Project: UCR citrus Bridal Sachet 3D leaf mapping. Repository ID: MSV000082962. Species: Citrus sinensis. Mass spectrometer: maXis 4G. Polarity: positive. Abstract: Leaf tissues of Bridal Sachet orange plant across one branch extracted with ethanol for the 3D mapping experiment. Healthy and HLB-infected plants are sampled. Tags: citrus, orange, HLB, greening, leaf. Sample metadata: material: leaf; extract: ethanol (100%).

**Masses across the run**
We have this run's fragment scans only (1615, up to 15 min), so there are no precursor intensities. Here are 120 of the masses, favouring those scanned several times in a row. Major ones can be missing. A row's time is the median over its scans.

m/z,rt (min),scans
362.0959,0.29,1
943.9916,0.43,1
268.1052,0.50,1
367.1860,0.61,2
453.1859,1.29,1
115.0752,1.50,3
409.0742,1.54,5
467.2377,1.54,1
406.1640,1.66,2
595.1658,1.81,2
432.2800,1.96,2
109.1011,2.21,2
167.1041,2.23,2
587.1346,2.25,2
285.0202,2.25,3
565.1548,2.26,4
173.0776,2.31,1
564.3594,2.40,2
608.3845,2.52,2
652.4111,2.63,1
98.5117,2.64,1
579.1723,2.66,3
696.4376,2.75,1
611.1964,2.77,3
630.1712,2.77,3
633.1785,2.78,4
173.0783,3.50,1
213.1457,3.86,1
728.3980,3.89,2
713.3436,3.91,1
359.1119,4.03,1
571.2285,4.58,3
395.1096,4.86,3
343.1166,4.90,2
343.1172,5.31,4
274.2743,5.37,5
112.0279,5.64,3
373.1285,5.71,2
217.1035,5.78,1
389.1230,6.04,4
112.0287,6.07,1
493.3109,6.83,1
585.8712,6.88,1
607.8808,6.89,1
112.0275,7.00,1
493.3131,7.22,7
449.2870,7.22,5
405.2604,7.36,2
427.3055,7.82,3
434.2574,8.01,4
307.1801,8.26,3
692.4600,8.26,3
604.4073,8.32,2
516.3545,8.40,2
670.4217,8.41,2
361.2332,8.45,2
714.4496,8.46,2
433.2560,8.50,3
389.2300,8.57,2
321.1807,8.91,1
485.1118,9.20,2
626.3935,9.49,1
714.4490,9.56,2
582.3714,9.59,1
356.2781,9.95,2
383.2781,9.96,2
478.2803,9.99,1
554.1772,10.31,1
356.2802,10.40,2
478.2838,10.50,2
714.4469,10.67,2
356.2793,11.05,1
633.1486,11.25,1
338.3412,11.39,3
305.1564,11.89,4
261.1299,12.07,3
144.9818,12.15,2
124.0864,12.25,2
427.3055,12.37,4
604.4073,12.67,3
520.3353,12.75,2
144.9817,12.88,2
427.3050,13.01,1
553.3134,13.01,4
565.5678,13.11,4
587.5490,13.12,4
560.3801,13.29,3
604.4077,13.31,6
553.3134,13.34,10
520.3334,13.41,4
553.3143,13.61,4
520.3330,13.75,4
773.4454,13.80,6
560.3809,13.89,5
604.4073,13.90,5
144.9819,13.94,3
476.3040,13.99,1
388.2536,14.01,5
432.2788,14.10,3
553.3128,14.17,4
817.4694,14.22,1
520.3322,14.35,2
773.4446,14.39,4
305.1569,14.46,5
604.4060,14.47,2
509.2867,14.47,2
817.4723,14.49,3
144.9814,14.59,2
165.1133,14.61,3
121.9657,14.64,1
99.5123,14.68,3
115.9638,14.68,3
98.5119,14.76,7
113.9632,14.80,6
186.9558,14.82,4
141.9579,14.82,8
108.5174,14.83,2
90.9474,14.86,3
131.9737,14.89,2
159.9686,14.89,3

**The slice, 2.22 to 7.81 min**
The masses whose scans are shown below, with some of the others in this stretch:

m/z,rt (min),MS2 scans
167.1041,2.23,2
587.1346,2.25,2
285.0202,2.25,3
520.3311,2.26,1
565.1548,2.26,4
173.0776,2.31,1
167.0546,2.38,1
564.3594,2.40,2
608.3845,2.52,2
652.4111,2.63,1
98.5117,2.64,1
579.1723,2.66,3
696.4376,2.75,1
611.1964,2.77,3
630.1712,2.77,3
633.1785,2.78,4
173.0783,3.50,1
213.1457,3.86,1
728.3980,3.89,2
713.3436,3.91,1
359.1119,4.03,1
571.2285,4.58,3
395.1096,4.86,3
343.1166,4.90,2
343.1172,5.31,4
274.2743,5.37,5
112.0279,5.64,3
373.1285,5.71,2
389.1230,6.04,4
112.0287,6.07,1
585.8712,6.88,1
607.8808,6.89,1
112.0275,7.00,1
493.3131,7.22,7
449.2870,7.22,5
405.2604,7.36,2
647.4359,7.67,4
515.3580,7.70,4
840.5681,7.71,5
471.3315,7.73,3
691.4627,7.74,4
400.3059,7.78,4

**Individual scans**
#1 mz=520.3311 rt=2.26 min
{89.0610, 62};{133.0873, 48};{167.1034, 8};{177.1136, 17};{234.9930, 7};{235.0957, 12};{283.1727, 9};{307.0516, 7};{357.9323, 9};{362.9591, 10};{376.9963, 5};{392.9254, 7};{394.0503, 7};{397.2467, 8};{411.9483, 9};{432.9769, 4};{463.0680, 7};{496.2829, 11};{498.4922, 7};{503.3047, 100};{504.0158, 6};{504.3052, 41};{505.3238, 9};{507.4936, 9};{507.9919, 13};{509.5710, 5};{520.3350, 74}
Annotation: Ion formula probably C22H50NO12+.
Annotated peaks: 235.0957: C13H15O4+ | 283.1727: C12H27O7+ | 503.3047: C22H47O12+ (loss of NH3) | 520.3350: C22H50NO12+ (precursor)

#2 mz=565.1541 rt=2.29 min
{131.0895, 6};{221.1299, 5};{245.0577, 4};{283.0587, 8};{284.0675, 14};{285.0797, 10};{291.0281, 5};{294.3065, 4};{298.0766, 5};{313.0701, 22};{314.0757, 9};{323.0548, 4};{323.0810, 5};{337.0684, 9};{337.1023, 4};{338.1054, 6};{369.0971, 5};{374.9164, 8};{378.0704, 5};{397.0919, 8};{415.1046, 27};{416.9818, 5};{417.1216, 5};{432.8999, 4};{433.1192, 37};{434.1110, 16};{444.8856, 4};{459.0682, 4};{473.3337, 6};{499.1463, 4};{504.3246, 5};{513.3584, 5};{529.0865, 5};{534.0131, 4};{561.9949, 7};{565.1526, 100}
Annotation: The ion is C26H29O14+.

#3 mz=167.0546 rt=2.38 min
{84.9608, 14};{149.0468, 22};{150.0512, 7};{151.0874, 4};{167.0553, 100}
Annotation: Likely siloxane background ion.

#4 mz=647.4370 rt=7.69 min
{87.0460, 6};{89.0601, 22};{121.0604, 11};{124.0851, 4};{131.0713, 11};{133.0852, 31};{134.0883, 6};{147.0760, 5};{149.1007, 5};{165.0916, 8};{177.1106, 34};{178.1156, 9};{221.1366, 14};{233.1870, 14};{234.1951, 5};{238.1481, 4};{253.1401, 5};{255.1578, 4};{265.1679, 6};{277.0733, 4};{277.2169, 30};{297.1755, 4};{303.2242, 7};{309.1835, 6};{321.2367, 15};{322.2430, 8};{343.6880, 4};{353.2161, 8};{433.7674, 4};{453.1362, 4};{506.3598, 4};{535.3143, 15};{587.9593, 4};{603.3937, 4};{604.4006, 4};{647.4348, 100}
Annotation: Ion formula probably C34H63O11+.
Annotated peaks: 89.0601: C4H9O2+ | 131.0713: C6H11O3+ | 221.1366: C10H21O5+ | 253.1401: C14H21O4+ | 255.1578: C14H23O4+ | 277.0733: C7H17O11+ | 277.2169: C18H29O2+ | 309.1835: C21H25O2+ | 353.2161: C16H33O8+ | 535.3143: C26H47O11+ | 647.4348: C34H63O11+ (precursor)
Possible structures for C34H62O11 [M+H]+ (probability): Oxtoxynol-10, CC(C)(C)CC(C)(C)c1ccc(OCCOCCOCCOCCOCCOCCOCCOCCOCCOCCO)cc1 (0.14) | CC(C)(C)c1ccc(OCCOCCOCCOCCOCCOCCOCCOCCOCCOCCO)c(C(C)(C)C)c1 (0.13) | CCCCCCCCc1ccc(C(O)COCCOCCOCCOCCOCCOCCOCCOCCOCCO)cc1 (0.05) | CCCCCCCCc1ccc(OCCOCCOCCOCCOCCOCCOCCOCCOCCOCCO)cc1 (0.04) | not listed (0.64)

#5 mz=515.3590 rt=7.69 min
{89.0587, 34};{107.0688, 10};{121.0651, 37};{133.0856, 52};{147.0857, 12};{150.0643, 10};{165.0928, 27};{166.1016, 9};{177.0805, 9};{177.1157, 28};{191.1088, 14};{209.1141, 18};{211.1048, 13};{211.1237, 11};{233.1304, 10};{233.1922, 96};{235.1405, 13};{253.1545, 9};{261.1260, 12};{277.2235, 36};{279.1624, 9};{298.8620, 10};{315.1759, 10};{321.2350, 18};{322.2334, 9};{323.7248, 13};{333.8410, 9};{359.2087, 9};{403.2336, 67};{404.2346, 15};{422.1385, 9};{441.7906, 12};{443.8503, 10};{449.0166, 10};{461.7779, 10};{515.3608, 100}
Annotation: Ion formula probably C28H51O8+. A better scan would help confirm this.

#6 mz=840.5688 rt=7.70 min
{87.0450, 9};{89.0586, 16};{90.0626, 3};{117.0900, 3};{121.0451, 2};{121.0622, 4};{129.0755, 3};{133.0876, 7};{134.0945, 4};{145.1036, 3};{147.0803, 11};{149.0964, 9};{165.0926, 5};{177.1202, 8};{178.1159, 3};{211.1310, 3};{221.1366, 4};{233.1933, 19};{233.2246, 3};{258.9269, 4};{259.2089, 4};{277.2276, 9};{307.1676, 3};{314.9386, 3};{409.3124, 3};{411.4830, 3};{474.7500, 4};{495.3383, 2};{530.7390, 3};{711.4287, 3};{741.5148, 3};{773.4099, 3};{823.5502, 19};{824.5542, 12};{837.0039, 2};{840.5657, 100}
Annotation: The ion is C42H82NO15+. A better scan would help confirm this.

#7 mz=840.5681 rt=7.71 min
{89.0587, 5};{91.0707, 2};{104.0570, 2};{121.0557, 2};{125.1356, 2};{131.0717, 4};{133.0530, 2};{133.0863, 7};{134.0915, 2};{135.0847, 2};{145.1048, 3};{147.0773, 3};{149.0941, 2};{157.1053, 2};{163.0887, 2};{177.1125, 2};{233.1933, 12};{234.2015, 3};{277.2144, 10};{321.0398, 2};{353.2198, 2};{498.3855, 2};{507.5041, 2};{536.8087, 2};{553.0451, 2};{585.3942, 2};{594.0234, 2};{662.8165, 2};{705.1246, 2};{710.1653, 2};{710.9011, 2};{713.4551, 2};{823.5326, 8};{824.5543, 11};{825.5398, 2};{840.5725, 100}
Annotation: The ion is C42H82NO15+. A better scan would help confirm this.

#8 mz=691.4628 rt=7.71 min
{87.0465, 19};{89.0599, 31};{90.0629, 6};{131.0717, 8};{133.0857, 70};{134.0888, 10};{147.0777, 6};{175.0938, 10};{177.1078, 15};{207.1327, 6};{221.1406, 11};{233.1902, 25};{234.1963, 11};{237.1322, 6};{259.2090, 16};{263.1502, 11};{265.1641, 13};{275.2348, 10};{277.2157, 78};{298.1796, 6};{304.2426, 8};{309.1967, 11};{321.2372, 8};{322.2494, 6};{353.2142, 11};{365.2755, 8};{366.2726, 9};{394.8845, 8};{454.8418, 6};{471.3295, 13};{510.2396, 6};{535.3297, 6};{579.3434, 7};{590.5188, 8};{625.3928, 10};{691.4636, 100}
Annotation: Ion C36H67O12+, likely [M+H]+ of C36H66O12; structure open.
Annotated peaks: 89.0599: C4H9O2+ | 237.1322: C10H21O6+ | 263.1502: C12H23O6+ | 265.1641: C12H25O6+ | 275.2348: C19H31O+ | 277.2157: C18H29O2+ | 353.2142: C16H33O8+ | 471.3295: C26H47O7+ | 625.3928: C34H57O10+ | 691.4636: C36H67O12+ (precursor)
Possible structures for C36H66O12 [M+H]+ (probability): CCCCCCCCc1ccc(OCCOCCOCCOCCOCCOCCOCCOCCOCCOCCOCCO)cc1 (0.29) | Octoxynol-11, CC(C)(C)CC(C)(C)c1ccc(OCCOCCOCCOCCOCCOCCOCCOCCOCCOCCOCCO)cc1 (0.29) | not listed (0.42)

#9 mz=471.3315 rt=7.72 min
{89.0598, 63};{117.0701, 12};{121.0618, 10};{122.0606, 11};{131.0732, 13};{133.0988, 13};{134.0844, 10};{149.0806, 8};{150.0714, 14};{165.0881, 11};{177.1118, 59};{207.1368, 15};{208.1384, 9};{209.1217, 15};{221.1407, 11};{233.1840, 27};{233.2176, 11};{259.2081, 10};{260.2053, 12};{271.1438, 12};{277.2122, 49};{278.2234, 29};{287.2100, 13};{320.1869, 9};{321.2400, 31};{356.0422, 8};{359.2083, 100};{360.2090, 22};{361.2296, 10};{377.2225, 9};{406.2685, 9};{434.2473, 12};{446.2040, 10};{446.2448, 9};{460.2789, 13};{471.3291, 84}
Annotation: Ion formula probably C26H47O7+.
Annotated peaks: 117.0701: C9H9+ | 149.0806: C6H13O4+ | 207.1368: C13H19O2+ | 321.2400: C20H33O3+ | 359.2083: C18H31O7+ | 471.3291: C26H47O7+ (precursor)
Possible structures for C26H46O7 [M+H]+ (probability): CCCCCCCCc1ccc(OCCOCCOCCOCCOCCOCCO)cc1 (0.15) | CCCCCCCCOCCOCCOCCOCCOCCOCCOc1ccccc1 (0.07) | CC(C)(C)CC(C)(C)c1ccc(OCCOCCOCCOCCOCCOCCO)cc1 (0.06) | CC(C)CCCCCc1ccccc1OCCOCCOCCOCCOCCOCCO (0.06) | not listed (0.66)

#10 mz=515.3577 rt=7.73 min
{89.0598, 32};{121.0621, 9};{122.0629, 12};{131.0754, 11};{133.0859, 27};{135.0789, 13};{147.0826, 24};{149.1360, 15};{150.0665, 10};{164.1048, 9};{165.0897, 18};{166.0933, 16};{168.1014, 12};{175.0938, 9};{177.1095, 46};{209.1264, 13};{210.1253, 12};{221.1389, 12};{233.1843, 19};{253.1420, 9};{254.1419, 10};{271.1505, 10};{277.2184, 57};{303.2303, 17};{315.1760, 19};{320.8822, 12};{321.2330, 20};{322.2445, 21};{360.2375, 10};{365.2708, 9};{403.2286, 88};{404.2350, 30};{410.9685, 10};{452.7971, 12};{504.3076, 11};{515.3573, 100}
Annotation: Ion formula probably C28H51O8+. A better scan would help confirm this.

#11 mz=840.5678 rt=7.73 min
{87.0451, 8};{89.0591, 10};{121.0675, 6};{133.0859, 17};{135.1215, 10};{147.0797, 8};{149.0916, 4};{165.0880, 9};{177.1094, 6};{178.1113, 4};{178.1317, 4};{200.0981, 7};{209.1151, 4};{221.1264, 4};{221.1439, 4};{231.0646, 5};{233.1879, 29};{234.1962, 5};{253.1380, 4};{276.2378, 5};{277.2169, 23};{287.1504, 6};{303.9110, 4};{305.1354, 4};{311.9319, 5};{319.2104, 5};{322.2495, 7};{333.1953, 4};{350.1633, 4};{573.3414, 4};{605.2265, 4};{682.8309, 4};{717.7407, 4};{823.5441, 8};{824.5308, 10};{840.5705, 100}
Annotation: The ion is C42H82NO15+. A better scan would help confirm this.
Annotated peaks: 87.0451: C4H7O2+ | 89.0591: C4H9O2+ | 147.0797: C10H11O+ | 209.1151: C12H17O3+ | 231.0646: C13H11O4+ | 277.2169: C18H29O2+ | 305.1354: C17H21O5+ | 319.2104: C16H31O6+ | 573.3414: C26H53O13+ | 823.5441: C42H79O15+ (loss of NH3) | 824.5308: C41H78NO15+ (loss of CH4) | 840.5705: C42H82NO15+ (precursor)

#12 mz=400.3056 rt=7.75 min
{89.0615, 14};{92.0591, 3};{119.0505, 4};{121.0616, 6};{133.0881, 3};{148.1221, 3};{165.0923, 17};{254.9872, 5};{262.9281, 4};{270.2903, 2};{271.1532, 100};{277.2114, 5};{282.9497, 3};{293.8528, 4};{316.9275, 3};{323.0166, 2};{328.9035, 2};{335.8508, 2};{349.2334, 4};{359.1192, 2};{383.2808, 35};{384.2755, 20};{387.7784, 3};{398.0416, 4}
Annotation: The ion is C22H42NO5+. A better scan would help confirm this.
Annotated peaks: 271.1532: C14H23O5+ | 383.2808: C22H39O5+ (loss of NH3) | 384.2755: C21H38NO5+ (loss of CH4)

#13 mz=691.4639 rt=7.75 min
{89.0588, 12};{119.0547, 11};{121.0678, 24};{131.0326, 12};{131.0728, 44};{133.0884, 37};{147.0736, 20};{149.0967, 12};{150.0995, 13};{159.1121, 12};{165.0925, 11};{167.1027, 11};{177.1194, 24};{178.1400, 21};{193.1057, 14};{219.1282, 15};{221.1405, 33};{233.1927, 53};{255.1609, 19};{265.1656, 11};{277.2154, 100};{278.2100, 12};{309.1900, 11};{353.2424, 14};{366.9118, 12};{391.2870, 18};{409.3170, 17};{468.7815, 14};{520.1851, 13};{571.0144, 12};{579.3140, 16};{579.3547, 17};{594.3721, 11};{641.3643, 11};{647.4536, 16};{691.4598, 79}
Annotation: Ion formula probably C36H67O12+. A better scan would help confirm this.

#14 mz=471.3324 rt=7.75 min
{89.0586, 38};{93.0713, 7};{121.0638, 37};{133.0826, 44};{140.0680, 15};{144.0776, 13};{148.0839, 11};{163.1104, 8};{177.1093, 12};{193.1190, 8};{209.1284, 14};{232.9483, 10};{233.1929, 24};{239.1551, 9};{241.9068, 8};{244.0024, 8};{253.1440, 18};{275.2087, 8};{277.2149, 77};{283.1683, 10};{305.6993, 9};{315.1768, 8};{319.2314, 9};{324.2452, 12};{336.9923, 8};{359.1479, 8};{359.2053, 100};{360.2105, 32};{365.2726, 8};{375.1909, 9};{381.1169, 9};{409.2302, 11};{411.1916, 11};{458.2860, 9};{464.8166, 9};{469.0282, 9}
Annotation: Ion formula probably C26H47O7+. A better scan would help confirm this.
Annotated peaks: 121.0638: C8H9O+ | 163.1104: C11H15O+ | 253.1440: C14H21O4+ | 277.2149: C18H29O2+ | 315.1768: C16H27O6+ | 359.2053: C18H31O7+
Possible structures for C26H46O7 [M+H]+ (probability): CC(C)(C)CC(C)(C)c1ccc(OCCOCCOCCOCCOCCOCCO)cc1 (0.15) | CCCCCCCCc1ccc(OCCOCCOCCOCCOCCOCCO)cc1 (0.07) | CCCCCCCCOCCOCCOCCOCCOCCOCCOc1ccccc1 (0.05) | CC(C)CCCCCc1ccccc1OCCOCCOCCOCCOCCOCCO (0.04) | not listed (0.69)

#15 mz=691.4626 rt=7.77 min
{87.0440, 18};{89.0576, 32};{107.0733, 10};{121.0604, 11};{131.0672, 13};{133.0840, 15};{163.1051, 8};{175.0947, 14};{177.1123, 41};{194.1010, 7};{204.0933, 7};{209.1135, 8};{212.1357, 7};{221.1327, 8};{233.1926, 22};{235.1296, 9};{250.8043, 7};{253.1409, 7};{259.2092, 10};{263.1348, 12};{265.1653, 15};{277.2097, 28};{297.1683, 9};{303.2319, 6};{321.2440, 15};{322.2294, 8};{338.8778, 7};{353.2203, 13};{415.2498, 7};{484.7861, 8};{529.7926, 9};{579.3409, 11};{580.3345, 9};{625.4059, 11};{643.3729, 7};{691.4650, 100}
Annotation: Ion formula probably C36H67O12+. A better scan would help confirm this.

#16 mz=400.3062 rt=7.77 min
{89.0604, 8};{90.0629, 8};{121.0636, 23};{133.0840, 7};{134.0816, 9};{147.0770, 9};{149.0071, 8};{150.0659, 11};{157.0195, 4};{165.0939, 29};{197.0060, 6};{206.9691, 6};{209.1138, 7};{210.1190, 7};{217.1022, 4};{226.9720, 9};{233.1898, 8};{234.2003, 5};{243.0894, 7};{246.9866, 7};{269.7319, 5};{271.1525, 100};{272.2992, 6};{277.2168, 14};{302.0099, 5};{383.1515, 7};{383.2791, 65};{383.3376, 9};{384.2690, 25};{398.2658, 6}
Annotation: The ion is C22H42NO5+. A better scan would help confirm this.
Annotated peaks: 121.0636: C8H9O+ | 134.0816: C5H12NO3+ | 271.1525: C14H23O5+ | 383.2791: C22H39O5+ (loss of NH3)

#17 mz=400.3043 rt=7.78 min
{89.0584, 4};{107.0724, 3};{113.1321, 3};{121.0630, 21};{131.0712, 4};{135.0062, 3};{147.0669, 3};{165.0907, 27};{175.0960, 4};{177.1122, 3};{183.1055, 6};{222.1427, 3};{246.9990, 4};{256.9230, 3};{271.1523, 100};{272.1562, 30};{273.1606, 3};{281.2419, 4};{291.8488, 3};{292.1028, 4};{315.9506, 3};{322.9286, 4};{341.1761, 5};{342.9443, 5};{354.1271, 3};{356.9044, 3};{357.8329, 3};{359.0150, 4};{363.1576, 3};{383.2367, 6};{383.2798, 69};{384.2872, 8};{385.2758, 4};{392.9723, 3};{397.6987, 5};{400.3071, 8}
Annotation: Ion formula probably C22H42NO5+.
Annotated peaks: 121.0630: C8H9O+ | 131.0712: C6H11O3+ | 271.1523: C14H23O5+ | 383.2798: C22H39O5+ (loss of NH3) | 400.3071: C22H42NO5+ (precursor)

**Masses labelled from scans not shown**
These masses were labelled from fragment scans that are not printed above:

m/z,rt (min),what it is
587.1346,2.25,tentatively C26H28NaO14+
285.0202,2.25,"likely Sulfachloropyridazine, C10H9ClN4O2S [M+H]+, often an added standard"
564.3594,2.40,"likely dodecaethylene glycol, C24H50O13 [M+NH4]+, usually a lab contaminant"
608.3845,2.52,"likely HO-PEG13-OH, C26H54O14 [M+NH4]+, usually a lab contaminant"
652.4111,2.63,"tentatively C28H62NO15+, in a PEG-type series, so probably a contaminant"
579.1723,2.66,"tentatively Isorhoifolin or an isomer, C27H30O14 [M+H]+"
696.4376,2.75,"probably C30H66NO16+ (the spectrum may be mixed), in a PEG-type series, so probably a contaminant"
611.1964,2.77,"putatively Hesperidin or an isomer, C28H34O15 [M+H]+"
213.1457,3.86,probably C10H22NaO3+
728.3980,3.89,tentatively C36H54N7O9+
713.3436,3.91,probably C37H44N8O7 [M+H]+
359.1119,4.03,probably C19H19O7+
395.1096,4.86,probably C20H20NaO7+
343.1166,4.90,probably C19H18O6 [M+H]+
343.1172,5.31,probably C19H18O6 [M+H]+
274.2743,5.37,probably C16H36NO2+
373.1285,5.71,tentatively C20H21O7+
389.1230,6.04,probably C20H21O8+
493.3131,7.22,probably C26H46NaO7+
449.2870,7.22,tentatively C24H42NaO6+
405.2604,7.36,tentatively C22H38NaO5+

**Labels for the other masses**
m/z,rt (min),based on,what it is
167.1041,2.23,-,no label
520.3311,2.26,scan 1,"tentatively C22H50NO12+, in a PEG-type series, so probably a contaminant"
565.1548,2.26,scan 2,probably C26H29O14+
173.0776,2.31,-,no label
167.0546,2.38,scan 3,probably a siloxane background ion
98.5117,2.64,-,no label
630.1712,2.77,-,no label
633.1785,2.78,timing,probably [M+Na]+ of the molecule that gives 611.1964 (putatively Hesperidin or an isomer)
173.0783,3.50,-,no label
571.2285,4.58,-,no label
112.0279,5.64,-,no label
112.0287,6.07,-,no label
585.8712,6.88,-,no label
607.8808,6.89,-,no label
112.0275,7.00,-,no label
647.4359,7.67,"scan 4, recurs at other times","tentatively C34H63O11+ (perhaps background, or a peak's tail)"
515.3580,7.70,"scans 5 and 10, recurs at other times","tentatively C28H51O8+ (perhaps background, or a peak's tail)"
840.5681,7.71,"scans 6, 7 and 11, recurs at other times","probably C42H82NO15+ (perhaps background, or a peak's tail)"
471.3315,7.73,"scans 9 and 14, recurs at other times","tentatively C26H47O7+ (perhaps background, or a peak's tail)"
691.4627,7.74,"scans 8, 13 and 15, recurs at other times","probably C36H66O12 [M+H]+ (perhaps background, or a peak's tail)"
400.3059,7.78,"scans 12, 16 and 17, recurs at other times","probably C22H42NO5+ (perhaps background, or a peak's tail)"

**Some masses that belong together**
- At 2.77 min, 2 masses probably come from one molecule, putatively Hesperidin or an isomer (C28H34O15): 611.1964 [M+H]+ and 633.1785 [M+Na]+.